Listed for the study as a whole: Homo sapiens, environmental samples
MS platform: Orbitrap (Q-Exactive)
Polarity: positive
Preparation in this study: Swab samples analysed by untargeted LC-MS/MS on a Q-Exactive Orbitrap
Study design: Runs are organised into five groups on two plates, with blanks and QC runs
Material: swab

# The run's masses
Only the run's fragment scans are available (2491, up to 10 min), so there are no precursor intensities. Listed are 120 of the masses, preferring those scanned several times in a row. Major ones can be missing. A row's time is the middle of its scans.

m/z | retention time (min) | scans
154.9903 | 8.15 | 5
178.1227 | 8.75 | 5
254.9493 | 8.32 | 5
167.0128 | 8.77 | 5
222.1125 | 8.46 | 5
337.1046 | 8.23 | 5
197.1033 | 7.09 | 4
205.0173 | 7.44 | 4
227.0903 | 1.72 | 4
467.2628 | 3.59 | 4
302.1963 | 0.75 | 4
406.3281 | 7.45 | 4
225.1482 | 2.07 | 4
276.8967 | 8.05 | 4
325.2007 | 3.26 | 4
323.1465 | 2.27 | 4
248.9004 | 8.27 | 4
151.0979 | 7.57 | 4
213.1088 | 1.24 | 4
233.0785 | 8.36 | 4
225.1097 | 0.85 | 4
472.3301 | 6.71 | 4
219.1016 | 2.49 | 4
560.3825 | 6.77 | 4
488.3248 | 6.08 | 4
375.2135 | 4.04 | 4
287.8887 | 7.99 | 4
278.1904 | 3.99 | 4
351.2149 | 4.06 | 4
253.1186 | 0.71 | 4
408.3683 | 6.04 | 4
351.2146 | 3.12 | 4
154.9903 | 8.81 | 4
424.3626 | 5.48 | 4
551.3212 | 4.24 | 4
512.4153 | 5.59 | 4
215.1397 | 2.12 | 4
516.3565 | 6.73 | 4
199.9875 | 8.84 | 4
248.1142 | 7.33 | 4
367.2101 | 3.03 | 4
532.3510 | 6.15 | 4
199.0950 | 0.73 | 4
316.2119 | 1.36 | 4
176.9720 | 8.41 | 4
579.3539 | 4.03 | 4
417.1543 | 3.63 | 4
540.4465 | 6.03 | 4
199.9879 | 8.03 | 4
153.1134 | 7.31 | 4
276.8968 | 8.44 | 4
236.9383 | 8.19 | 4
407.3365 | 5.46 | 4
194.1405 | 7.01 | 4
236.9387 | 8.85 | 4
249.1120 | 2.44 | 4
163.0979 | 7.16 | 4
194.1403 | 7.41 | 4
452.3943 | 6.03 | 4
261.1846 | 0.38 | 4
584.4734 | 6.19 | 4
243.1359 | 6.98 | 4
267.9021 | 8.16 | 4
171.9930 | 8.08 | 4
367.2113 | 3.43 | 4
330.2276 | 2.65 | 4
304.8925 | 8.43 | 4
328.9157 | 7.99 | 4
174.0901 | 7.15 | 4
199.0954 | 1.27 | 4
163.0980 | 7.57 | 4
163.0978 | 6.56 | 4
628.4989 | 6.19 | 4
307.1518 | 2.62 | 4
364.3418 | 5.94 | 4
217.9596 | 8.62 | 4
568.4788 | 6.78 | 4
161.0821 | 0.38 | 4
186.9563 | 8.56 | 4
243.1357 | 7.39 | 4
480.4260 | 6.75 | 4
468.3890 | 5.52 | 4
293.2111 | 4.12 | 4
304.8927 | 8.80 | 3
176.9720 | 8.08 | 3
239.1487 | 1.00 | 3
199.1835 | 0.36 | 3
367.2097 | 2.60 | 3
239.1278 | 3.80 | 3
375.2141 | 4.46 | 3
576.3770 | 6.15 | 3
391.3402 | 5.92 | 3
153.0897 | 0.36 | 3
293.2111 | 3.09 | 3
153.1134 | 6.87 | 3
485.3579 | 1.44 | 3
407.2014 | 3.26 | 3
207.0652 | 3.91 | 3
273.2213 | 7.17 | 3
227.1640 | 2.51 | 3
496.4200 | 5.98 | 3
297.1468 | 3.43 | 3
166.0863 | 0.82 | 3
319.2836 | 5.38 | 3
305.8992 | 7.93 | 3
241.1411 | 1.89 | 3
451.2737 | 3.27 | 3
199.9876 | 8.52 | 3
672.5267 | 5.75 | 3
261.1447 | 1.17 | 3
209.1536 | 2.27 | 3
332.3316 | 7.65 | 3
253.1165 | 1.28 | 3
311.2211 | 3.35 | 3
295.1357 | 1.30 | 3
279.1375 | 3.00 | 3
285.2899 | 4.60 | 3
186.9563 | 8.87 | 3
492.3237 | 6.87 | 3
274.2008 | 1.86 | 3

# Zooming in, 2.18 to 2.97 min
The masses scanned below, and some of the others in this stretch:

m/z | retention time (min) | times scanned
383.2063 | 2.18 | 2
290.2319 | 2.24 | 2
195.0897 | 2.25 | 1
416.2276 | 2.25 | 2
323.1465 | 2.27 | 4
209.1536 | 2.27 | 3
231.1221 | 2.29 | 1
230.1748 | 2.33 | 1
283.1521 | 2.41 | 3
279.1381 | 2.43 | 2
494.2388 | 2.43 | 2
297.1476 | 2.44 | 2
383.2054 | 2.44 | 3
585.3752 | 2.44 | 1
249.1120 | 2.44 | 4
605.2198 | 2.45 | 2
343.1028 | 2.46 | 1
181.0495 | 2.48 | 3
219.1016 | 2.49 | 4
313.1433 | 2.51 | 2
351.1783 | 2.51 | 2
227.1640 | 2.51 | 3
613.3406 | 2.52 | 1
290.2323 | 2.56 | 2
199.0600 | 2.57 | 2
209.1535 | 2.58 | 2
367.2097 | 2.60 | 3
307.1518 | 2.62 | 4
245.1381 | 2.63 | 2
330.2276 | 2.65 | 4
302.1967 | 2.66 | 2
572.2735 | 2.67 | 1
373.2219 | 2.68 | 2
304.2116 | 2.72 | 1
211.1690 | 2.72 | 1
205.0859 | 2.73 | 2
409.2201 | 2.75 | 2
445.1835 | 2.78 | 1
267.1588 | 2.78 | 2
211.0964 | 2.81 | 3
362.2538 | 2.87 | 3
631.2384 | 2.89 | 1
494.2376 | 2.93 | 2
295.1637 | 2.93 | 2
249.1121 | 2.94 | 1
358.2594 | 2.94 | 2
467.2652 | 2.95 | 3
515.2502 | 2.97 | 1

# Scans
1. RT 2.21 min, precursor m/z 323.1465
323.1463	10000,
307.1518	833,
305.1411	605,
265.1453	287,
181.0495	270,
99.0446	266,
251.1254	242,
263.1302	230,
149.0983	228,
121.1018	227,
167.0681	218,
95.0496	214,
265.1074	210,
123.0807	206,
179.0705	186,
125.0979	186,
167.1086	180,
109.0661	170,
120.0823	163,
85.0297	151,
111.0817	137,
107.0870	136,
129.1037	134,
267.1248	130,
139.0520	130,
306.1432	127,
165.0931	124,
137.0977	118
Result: Fragments with one fitting formula: 123.0807 C8H11O+, 121.1018 C9H13+, 99.0446 C5H7O2+, 95.0496 C6H7O+.

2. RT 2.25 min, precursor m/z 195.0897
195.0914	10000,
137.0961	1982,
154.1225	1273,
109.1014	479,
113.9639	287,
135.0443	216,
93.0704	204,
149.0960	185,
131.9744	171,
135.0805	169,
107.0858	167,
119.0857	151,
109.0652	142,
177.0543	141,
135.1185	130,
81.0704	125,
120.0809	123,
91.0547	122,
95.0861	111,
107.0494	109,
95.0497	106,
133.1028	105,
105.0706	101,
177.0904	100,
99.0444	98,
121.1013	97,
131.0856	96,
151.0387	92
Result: Fragments with one fitting formula: 135.0805 C9H11O+, 120.0809 C8H10N+, 119.0857 C9H11+, 105.0706 C8H9+, 93.0704 C7H9+, 91.0547 C7H7+.

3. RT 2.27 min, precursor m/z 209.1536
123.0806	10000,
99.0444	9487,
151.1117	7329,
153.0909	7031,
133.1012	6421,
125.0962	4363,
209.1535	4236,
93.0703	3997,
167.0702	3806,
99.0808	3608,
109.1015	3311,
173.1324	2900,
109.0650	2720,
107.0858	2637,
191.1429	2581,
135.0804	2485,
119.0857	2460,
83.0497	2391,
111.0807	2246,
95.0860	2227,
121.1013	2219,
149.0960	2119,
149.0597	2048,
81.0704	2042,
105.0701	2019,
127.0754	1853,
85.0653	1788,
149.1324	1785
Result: Composition C13H21O2+; not identified further. This scan alone may not settle the call. (p = 0.98).
Peak formulas, by exact mass: 81.0704 = C6H9+; 83.0497 = C5H7O+; 85.0653 = C5H9O+; 93.0703 = C7H9+; 95.0860 = C7H11+; 99.0444 = C5H7O2+; 99.0808 = C6H11O+; 105.0701 = C8H9+; 107.0858 = C8H11+; 109.0650 = C7H9O+; 109.1015 = C8H13+; 111.0807 = C7H11O+ (loss of C6H10O); 119.0857 = C9H11+ (loss of C4H10O2); 121.1013 = C9H13+ (loss of C4H8O2); 123.0806 = C8H11O+ (loss of C5H10O); 125.0962 = C8H13O+ (loss of C5H8O); 127.0754 = C7H11O2+ (loss of C6H10); 133.1012 = C10H13+ (loss of C3H8O2); 135.0804 = C9H11O+ (loss of C4H10O); 149.0960 = C10H13O+ (loss of C3H8O); 149.1324 = C11H17+ (loss of C2H4O2); 151.1117 = C10H15O+ (loss of C3H6O); 153.0909 = C9H13O2+ (loss of C4H8); 173.1324 = C13H17+ (loss of 2 H2O); 191.1429 = C13H19O+ (loss of H2O); 209.1535 = C13H21O2+ precursor

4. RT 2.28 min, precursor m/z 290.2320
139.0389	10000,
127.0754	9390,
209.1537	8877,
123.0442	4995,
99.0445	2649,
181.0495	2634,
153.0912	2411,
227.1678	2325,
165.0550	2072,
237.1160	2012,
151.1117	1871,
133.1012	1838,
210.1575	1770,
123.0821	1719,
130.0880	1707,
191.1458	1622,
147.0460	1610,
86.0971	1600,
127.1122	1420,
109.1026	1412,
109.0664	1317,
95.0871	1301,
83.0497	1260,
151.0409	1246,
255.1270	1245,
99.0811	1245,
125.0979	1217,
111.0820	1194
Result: Tentative composition C15H32NO4+. This scan alone may not settle the call.

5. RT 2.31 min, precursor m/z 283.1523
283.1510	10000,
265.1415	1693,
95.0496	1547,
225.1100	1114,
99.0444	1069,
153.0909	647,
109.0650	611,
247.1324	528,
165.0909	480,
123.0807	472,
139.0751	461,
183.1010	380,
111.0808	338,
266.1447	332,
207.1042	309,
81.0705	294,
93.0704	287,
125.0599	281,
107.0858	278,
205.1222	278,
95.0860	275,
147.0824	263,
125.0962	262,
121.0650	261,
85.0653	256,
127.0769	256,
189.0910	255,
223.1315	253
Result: Precursor loses H2O to 265.1415, 2 H2O to 247.1324, C2H4O2 to 223.1315. Fragments with one fitting formula: 125.0962 C8H13O+, 125.0599 C7H9O2+, 121.0650 C8H9O+, 111.0808 C7H11O+, 109.0650 C7H9O+, 107.0858 C8H11+, 99.0444 C5H7O2+, 95.0860 C7H11+, 93.0704 C7H9+, 85.0653 C5H9O+, 81.0705 C6H9+. Ranked ion formulas (unconfirmed): C13H24NaO5+ 0.23.

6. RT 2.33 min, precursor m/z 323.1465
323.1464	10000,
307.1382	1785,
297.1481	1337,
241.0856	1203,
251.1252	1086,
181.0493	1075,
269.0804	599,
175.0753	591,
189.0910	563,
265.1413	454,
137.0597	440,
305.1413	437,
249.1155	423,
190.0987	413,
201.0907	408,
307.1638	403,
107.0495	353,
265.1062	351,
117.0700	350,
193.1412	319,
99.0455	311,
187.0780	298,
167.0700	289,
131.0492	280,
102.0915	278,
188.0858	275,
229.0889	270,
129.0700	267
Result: Tentative composition C15H24NaO6+. This scan alone may not settle the call.

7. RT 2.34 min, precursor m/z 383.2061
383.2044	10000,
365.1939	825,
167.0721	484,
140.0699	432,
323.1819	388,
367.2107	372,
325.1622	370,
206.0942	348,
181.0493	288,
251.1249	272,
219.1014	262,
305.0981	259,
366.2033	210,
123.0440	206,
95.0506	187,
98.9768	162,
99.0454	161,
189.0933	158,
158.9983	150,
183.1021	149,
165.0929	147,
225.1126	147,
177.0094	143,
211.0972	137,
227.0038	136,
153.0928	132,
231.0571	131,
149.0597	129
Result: Likely formula C18H32O7 ([M+Na]+, ion C18H32NaO7+). This scan alone may not settle the call. (p = 0.71).
Peak formulas, by exact mass: 123.0440 = C7H7O2+; 149.0597 = C9H9O2+; 181.0493 = C9H9O4+; 183.1021 = C10H15O3+; 206.0942 = C12H14O3+•; 211.0972 = C11H15O4+; 225.1126 = C12H17O4+; 251.1249 = C12H20NaO4+; 323.1819 = C16H28NaO5+ (loss of C2H4O2); 325.1622 = C15H26NaO6+ (loss of C3H6O); 365.1939 = C18H30NaO6+ (loss of H2O); 383.2044 = C18H32NaO7+ precursor

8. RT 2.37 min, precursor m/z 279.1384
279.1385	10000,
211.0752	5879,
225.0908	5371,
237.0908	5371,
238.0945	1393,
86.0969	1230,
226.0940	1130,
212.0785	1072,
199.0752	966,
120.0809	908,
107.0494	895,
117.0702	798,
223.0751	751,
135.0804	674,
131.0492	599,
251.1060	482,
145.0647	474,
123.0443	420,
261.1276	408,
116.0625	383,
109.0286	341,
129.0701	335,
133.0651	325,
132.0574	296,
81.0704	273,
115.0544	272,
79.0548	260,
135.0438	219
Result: Precursor loses C3H6 to 237.0908, C4H8 to 223.0751, C5H8 to 211.0752. Fragments with one fitting formula: 129.0701 C10H9+, 123.0443 C7H7O2+, 120.0809 C8H10N+, 117.0702 C9H9+, 109.0286 C6H5O2+, 107.0494 C7H7O+, 86.0969 C5H12N+. Ranked ion formulas (unconfirmed): C11H23N2O4S+ 0.13.

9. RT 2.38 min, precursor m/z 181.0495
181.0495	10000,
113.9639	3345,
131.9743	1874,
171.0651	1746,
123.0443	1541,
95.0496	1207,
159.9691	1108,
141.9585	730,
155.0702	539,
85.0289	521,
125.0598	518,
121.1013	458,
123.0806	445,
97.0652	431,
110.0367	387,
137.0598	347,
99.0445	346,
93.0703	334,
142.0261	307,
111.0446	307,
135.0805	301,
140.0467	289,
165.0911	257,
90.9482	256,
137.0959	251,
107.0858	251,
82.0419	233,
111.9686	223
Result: Composition C9H9O4+; not identified further.

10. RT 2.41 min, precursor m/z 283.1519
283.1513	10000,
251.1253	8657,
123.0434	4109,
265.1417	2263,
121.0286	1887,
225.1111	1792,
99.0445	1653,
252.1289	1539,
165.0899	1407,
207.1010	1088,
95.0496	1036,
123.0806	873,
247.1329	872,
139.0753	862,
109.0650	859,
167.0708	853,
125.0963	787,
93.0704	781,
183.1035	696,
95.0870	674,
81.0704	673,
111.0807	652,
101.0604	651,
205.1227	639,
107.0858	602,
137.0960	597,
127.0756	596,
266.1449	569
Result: Tentative composition C13H24NaO5+. This scan alone may not settle the call. (p = 0.77).
Peak formulas, by exact mass: 81.0704 = C6H9+; 93.0704 = C7H9+; 95.0496 = C6H7O+; 99.0445 = C5H7O2+; 101.0604 = C5H9O2+; 107.0858 = C8H11+; 109.0650 = C7H9O+; 111.0807 = C7H11O+; 121.0286 = C7H5O2+; 123.0434 = C7H7O2+; 123.0806 = C8H11O+; 125.0963 = C8H13O+; 127.0756 = C7H11O2+; 137.0960 = C9H13O+; 139.0753 = C8H11O2+; 205.1227 = C13H17O2+; 251.1253 = C12H20NaO4+ (loss of CH4O); 265.1417 = C13H22NaO4+ (loss of H2O); 283.1513 = C13H24NaO5+ precursor

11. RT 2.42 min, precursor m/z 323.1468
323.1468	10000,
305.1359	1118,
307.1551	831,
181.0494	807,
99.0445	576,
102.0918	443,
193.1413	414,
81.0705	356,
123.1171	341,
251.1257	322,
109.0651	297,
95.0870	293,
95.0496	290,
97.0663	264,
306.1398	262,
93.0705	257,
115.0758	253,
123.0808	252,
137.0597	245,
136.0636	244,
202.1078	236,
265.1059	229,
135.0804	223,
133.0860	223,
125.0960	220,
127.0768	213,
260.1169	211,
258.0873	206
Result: Precursor loses H2O to 305.1359. Fragments with one fitting formula: 133.0860 C6H13O3+, 123.1171 C9H15+, 123.0808 C8H11O+, 115.0758 C6H11O2+, 109.0651 C7H9O+, 102.0918 C5H12NO+, 99.0445 C5H7O2+, 95.0496 C6H7O+, 93.0705 C7H9+, 81.0705 C6H9+.

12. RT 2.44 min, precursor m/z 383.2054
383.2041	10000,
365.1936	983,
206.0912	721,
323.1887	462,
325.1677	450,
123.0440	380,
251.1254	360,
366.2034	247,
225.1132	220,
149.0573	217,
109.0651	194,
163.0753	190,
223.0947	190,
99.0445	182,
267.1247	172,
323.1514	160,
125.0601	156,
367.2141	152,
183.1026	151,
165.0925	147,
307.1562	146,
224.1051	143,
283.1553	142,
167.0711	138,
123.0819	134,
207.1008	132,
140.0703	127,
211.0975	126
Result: Fragments with one fitting formula: 167.0711 C9H11O3+, 125.0601 C7H9O2+, 109.0651 C7H9O+, 99.0445 C5H7O2+.

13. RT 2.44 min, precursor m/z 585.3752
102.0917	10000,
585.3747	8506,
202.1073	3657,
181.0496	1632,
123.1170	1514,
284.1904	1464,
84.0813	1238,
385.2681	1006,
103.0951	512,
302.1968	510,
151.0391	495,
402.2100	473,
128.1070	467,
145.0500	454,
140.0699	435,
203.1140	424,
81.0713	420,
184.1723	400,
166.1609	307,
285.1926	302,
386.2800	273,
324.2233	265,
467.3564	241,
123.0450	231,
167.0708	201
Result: Tentative composition C30H53N2O9+. (p = 0.69).
Candidates for C30H52N2O9 [M+H]+, with the chance of each: CC1(C)CC(OC(=O)CCC(=O)OC2CC(C)(C)N(CCOC(=O)CCC(=O)O)C(C)(C)C2)CC(C)(C)N1CCO (in silico) (0.10); other (0.90)
Peak formulas, by exact mass: 84.0813 = C5H10N+; 102.0917 = C5H12NO+; 123.1170 = C9H15+; 128.1070 = C7H14NO+; 140.0699 = C7H10NO2+; 145.0500 = C6H9O4+; 151.0391 = C8H7O3+; 181.0496 = C9H9O4+; 202.1073 = C9H16NO4+; 302.1968 = C15H28NO5+; 385.2681 = C20H37N2O5+; 585.3747 = C30H53N2O9+ precursor

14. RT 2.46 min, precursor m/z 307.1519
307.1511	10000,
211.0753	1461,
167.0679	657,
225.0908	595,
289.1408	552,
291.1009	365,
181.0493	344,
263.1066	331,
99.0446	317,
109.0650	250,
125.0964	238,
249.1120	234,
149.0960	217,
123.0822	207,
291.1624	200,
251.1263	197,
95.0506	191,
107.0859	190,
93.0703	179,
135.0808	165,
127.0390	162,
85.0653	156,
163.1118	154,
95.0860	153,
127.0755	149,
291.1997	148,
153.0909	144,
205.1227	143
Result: Likely formula C15H24O5 ([M+Na]+, ion C15H24NaO5+). This scan alone may not settle the call. (p = 0.75).
Peak formulas, by exact mass: 85.0653 = C5H9O+; 93.0703 = C7H9+; 95.0860 = C7H11+; 99.0446 = C5H7O2+; 107.0859 = C8H11+; 109.0650 = C7H9O+; 125.0964 = C8H13O+; 127.0390 = C6H7O3+; 127.0755 = C7H11O2+; 135.0808 = C9H11O+; 149.0960 = C10H13O+; 153.0909 = C9H13O2+; 163.1118 = C11H15O+; 167.0679 = C7H12NaO3+; 181.0493 = C9H9O4+; 205.1227 = C13H17O2+; 251.1263 = C12H20NaO4+ (loss of C3H4O); 289.1408 = C15H22NaO4+ (loss of H2O); 307.1511 = C15H24NaO5+ precursor

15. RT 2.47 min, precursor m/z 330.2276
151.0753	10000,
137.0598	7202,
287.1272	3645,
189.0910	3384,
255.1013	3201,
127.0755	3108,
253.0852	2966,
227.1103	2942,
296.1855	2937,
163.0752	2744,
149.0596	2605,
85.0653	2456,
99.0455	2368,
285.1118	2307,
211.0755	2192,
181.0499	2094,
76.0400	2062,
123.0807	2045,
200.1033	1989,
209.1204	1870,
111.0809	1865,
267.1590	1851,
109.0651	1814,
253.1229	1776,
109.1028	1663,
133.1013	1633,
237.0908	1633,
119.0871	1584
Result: Tentative composition C17H32NO5+. This scan alone may not settle the call. (p = 0.83).
Peak formulas, by exact mass: 85.0653 = C5H9O+; 109.0651 = C7H9O+; 111.0809 = C7H11O+; 123.0807 = C8H11O+; 127.0755 = C7H11O2+; 133.1013 = C10H13+; 137.0598 = C8H9O2+; 149.0596 = C9H9O2+; 151.0753 = C9H11O2+; 163.0752 = C10H11O2+; 181.0499 = C9H9O4+; 267.1590 = C15H23O4+; 296.1855 = C16H26NO4+

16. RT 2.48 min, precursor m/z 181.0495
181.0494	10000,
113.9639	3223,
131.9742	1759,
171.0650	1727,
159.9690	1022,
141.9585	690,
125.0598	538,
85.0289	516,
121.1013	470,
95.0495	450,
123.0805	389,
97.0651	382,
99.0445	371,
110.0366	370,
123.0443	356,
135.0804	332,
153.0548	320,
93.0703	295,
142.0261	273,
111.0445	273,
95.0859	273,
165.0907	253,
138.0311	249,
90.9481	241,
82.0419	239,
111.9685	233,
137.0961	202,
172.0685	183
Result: Composition C9H9O4+; not identified further.

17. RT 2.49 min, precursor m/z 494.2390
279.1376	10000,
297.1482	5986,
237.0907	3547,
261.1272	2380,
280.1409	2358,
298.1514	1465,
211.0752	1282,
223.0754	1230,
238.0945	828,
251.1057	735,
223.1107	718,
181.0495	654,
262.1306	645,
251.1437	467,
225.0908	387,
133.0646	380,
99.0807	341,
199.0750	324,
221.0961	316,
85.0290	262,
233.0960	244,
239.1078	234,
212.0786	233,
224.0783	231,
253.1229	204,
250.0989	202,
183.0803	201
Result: Composition C25H36NO9+; not identified further. (p = 1.00).
Peak formulas, by exact mass: 181.0495 = C9H9O4+; 211.0752 = C14H11O2+; 223.0754 = C15H11O2+; 237.0907 = C16H13O2+; 251.1057 = C17H15O2+; 251.1437 = C18H19O+; 261.1272 = C19H17O+; 297.1482 = C19H21O3+

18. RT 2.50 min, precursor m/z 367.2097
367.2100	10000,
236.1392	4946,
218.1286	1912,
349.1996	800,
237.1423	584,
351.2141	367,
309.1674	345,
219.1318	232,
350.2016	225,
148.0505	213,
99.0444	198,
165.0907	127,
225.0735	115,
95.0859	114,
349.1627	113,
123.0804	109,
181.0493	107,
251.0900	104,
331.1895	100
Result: Tentatively delta14-9-PhytoF, CCC(O)C=CC(O)C1CC(O)C(CCCCCCCC(=O)O)O1 or a related isomer (C18H32O6, [M+Na]+). This scan alone may not settle the call. (p = 0.52).
Candidates for C18H32O6 [M+Na]+, with the chance of each: delta14-9-PhytoF, CCC(O)C=CC(O)C1CC(O)C(CCCCCCCC(=O)O)O1 (0.12); delta10-13-PhytoF, CCC1OC(C(O)C=CC(O)CCCCCCCC(=O)O)CC1O (0.05); delta14-10-PhytoF, CCC(O)C=CC1OC(C(O)CCCCCCCC(=O)O)CC1O (0.05); FA 18:2+4O, CCC(O)C1CC(O)C(C=CC(O)CCCCCCCC(=O)O)O1 (0.05); CCC(O)C1CC(O)C(CC=CCC(O)CCCCCC(=O)O)O1 (0.04); other (0.69)
Peak formulas, by exact mass: 309.1674 = C15H26NaO5+ (loss of C3H6O); 349.1996 = C18H30NaO5+ (loss of H2O); 367.2100 = C18H32NaO6+ precursor

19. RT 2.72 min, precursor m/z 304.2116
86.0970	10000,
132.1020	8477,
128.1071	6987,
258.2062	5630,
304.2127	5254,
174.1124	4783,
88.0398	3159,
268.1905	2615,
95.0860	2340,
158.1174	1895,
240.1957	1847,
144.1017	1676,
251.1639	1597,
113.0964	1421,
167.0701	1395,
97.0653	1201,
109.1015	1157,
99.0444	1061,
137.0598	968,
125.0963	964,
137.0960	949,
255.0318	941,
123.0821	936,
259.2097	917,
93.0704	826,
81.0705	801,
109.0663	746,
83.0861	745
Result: Likely formula C15H29NO5 ([M+H]+, ion C15H30NO5+). (p = 0.98). Likely class: Carboxylic acids and derivatives.
Peak formulas, by exact mass: 81.0705 = C6H9+; 83.0861 = C6H11+; 86.0970 = C5H12N+; 88.0398 = C3H6NO2+; 93.0704 = C7H9+; 95.0860 = C7H11+; 97.0653 = C6H9O+; 99.0444 = C5H7O2+; 109.1015 = C8H13+; 113.0964 = C7H13O+; 125.0963 = C8H13O+; 128.1071 = C7H14NO+; 132.1020 = C6H14NO2+; 137.0598 = C8H9O2+; 137.0960 = C9H13O+; 144.1017 = C7H14NO2+; 158.1174 = C8H16NO2+; 167.0701 = C9H11O3+; 174.1124 = C8H16NO3+; 240.1957 = C14H26NO2+ (loss of CH2O2 + H2O); 251.1639 = C15H23O3+ (loss of 2 H2O + NH3); 258.2062 = C14H28NO3+ (loss of CH2O2); 268.1905 = C15H26NO3+ (loss of 2 H2O); 304.2127 = C15H30NO5+ precursor

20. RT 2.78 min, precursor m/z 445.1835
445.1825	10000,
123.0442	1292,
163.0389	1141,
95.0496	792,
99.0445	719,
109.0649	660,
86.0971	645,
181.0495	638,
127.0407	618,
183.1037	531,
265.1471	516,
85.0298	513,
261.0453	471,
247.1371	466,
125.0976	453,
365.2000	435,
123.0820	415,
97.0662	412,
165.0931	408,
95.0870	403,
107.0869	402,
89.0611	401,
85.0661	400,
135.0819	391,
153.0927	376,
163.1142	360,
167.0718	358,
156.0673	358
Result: Fragments with one fitting formula: 123.0442 C7H7O2+, 109.0649 C7H9O+, 99.0445 C5H7O2+, 95.0496 C6H7O+, 86.0971 C5H12N+.

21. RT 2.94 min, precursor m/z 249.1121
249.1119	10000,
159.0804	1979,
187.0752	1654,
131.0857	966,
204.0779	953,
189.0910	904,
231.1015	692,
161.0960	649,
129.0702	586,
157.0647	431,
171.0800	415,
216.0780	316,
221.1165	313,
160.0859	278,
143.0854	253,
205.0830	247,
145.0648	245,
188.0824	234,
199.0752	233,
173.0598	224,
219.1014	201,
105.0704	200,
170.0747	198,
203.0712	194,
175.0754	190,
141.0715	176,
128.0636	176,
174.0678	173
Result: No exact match. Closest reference: 1-[3-hydroxy-2-(2-hydroxypropan-2-yl)-2,3-dihydro-1-benzofuran-5-yl]ethanone, CC(=O)c1ccc2c(c1)C(O)C(C(C)(C)O)O2 ([M+H-H2O]+ 219.1016), shifted by +30.0106 (+CH2O). Ion formula C14H17O4+. The formula is firmer than the structure.
Peak formulas, by exact mass: 105.0704 = C8H9+; 129.0702 = C10H9+; 131.0857 = C10H11+; 145.0648 = C10H9O+; 157.0647 = C11H9O+ (loss of C3H8O3); 159.0804 = C11H11O+ (loss of C3H6O3); 161.0960 = C11H13O+ (loss of C3H4O3); 171.0800 = C12H11O+ (loss of C2H6O3); 175.0754 = C11H11O2+ (loss of C3H6O2); 187.0752 = C12H11O2+ (loss of C2H6O2); 188.0824 = C12H12O2+•; 189.0910 = C12H13O2+ (loss of C2H4O2); 199.0752 = C13H11O2+; 204.0779 = C12H12O3+•; 216.0780 = C13H12O3+•; 219.1014 = C13H15O3+ (loss of CH2O); 231.1015 = C14H15O3+ (loss of H2O); 249.1119 = C14H17O4+ precursor

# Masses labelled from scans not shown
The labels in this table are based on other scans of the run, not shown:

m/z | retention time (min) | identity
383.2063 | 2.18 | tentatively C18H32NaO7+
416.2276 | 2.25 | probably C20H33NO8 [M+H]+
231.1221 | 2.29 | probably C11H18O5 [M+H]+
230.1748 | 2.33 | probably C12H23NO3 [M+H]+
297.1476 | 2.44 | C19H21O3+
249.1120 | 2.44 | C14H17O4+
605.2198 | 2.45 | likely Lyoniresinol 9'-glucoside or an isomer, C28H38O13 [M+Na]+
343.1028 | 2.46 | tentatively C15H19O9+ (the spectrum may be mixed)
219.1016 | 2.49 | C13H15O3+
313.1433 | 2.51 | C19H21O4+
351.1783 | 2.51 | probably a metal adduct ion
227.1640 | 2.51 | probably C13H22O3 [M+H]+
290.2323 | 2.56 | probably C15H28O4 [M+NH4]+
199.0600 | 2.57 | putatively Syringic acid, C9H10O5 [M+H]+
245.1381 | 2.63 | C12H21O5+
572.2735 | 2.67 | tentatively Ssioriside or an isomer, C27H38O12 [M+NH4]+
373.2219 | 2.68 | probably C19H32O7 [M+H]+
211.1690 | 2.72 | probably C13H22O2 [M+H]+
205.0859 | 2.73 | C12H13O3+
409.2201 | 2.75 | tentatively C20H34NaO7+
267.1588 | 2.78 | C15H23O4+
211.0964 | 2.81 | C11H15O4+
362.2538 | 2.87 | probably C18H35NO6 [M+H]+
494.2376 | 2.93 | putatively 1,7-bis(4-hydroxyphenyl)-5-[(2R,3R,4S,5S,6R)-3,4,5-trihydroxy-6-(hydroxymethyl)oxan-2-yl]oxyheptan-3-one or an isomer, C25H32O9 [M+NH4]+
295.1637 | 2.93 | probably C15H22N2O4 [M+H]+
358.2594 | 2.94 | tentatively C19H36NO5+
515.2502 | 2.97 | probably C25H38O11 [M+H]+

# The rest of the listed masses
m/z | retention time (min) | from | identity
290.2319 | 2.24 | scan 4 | tentatively C15H32NO4+
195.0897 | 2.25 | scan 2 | unlabelled
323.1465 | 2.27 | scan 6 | tentatively C15H24NaO6+
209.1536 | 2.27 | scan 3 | probably C13H21O2+
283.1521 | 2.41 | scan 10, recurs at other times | tentatively C13H24NaO5+ (perhaps background, or a peak's tail)
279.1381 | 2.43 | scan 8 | unlabelled
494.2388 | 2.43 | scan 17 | C25H36NO9+
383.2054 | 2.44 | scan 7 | probably C18H32O7 [M+Na]+
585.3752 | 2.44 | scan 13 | tentatively C30H53N2O9+
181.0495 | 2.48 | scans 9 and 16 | probably C9H9O4+
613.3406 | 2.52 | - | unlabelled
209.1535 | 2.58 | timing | probably [M+H-H2O]+ of the molecule that gives 227.1640 (C13H22O3)
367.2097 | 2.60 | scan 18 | tentatively delta14-9-PhytoF or an isomer, C18H32O6 [M+Na]+
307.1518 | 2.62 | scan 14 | probably C15H24O5 [M+Na]+
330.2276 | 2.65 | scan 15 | tentatively C17H32NO5+
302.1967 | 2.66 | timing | probably [M+NH4]+ of the molecule that gives 307.1518 (C15H24O5)
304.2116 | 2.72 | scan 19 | probably C15H29NO5 [M+H]+
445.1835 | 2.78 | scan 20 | unlabelled
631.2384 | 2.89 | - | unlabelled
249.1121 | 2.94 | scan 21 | C14H17O4+
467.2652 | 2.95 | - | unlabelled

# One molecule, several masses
- At 2.51 min, 2 masses probably come from one molecule, C13H22O3: 227.1640 [M+H]+ and 209.1535 [M+H-H2O]+.
- At 2.62 min, 2 masses probably come from one molecule, C15H24O5: 307.1518 [M+Na]+ and 302.1967 [M+NH4]+.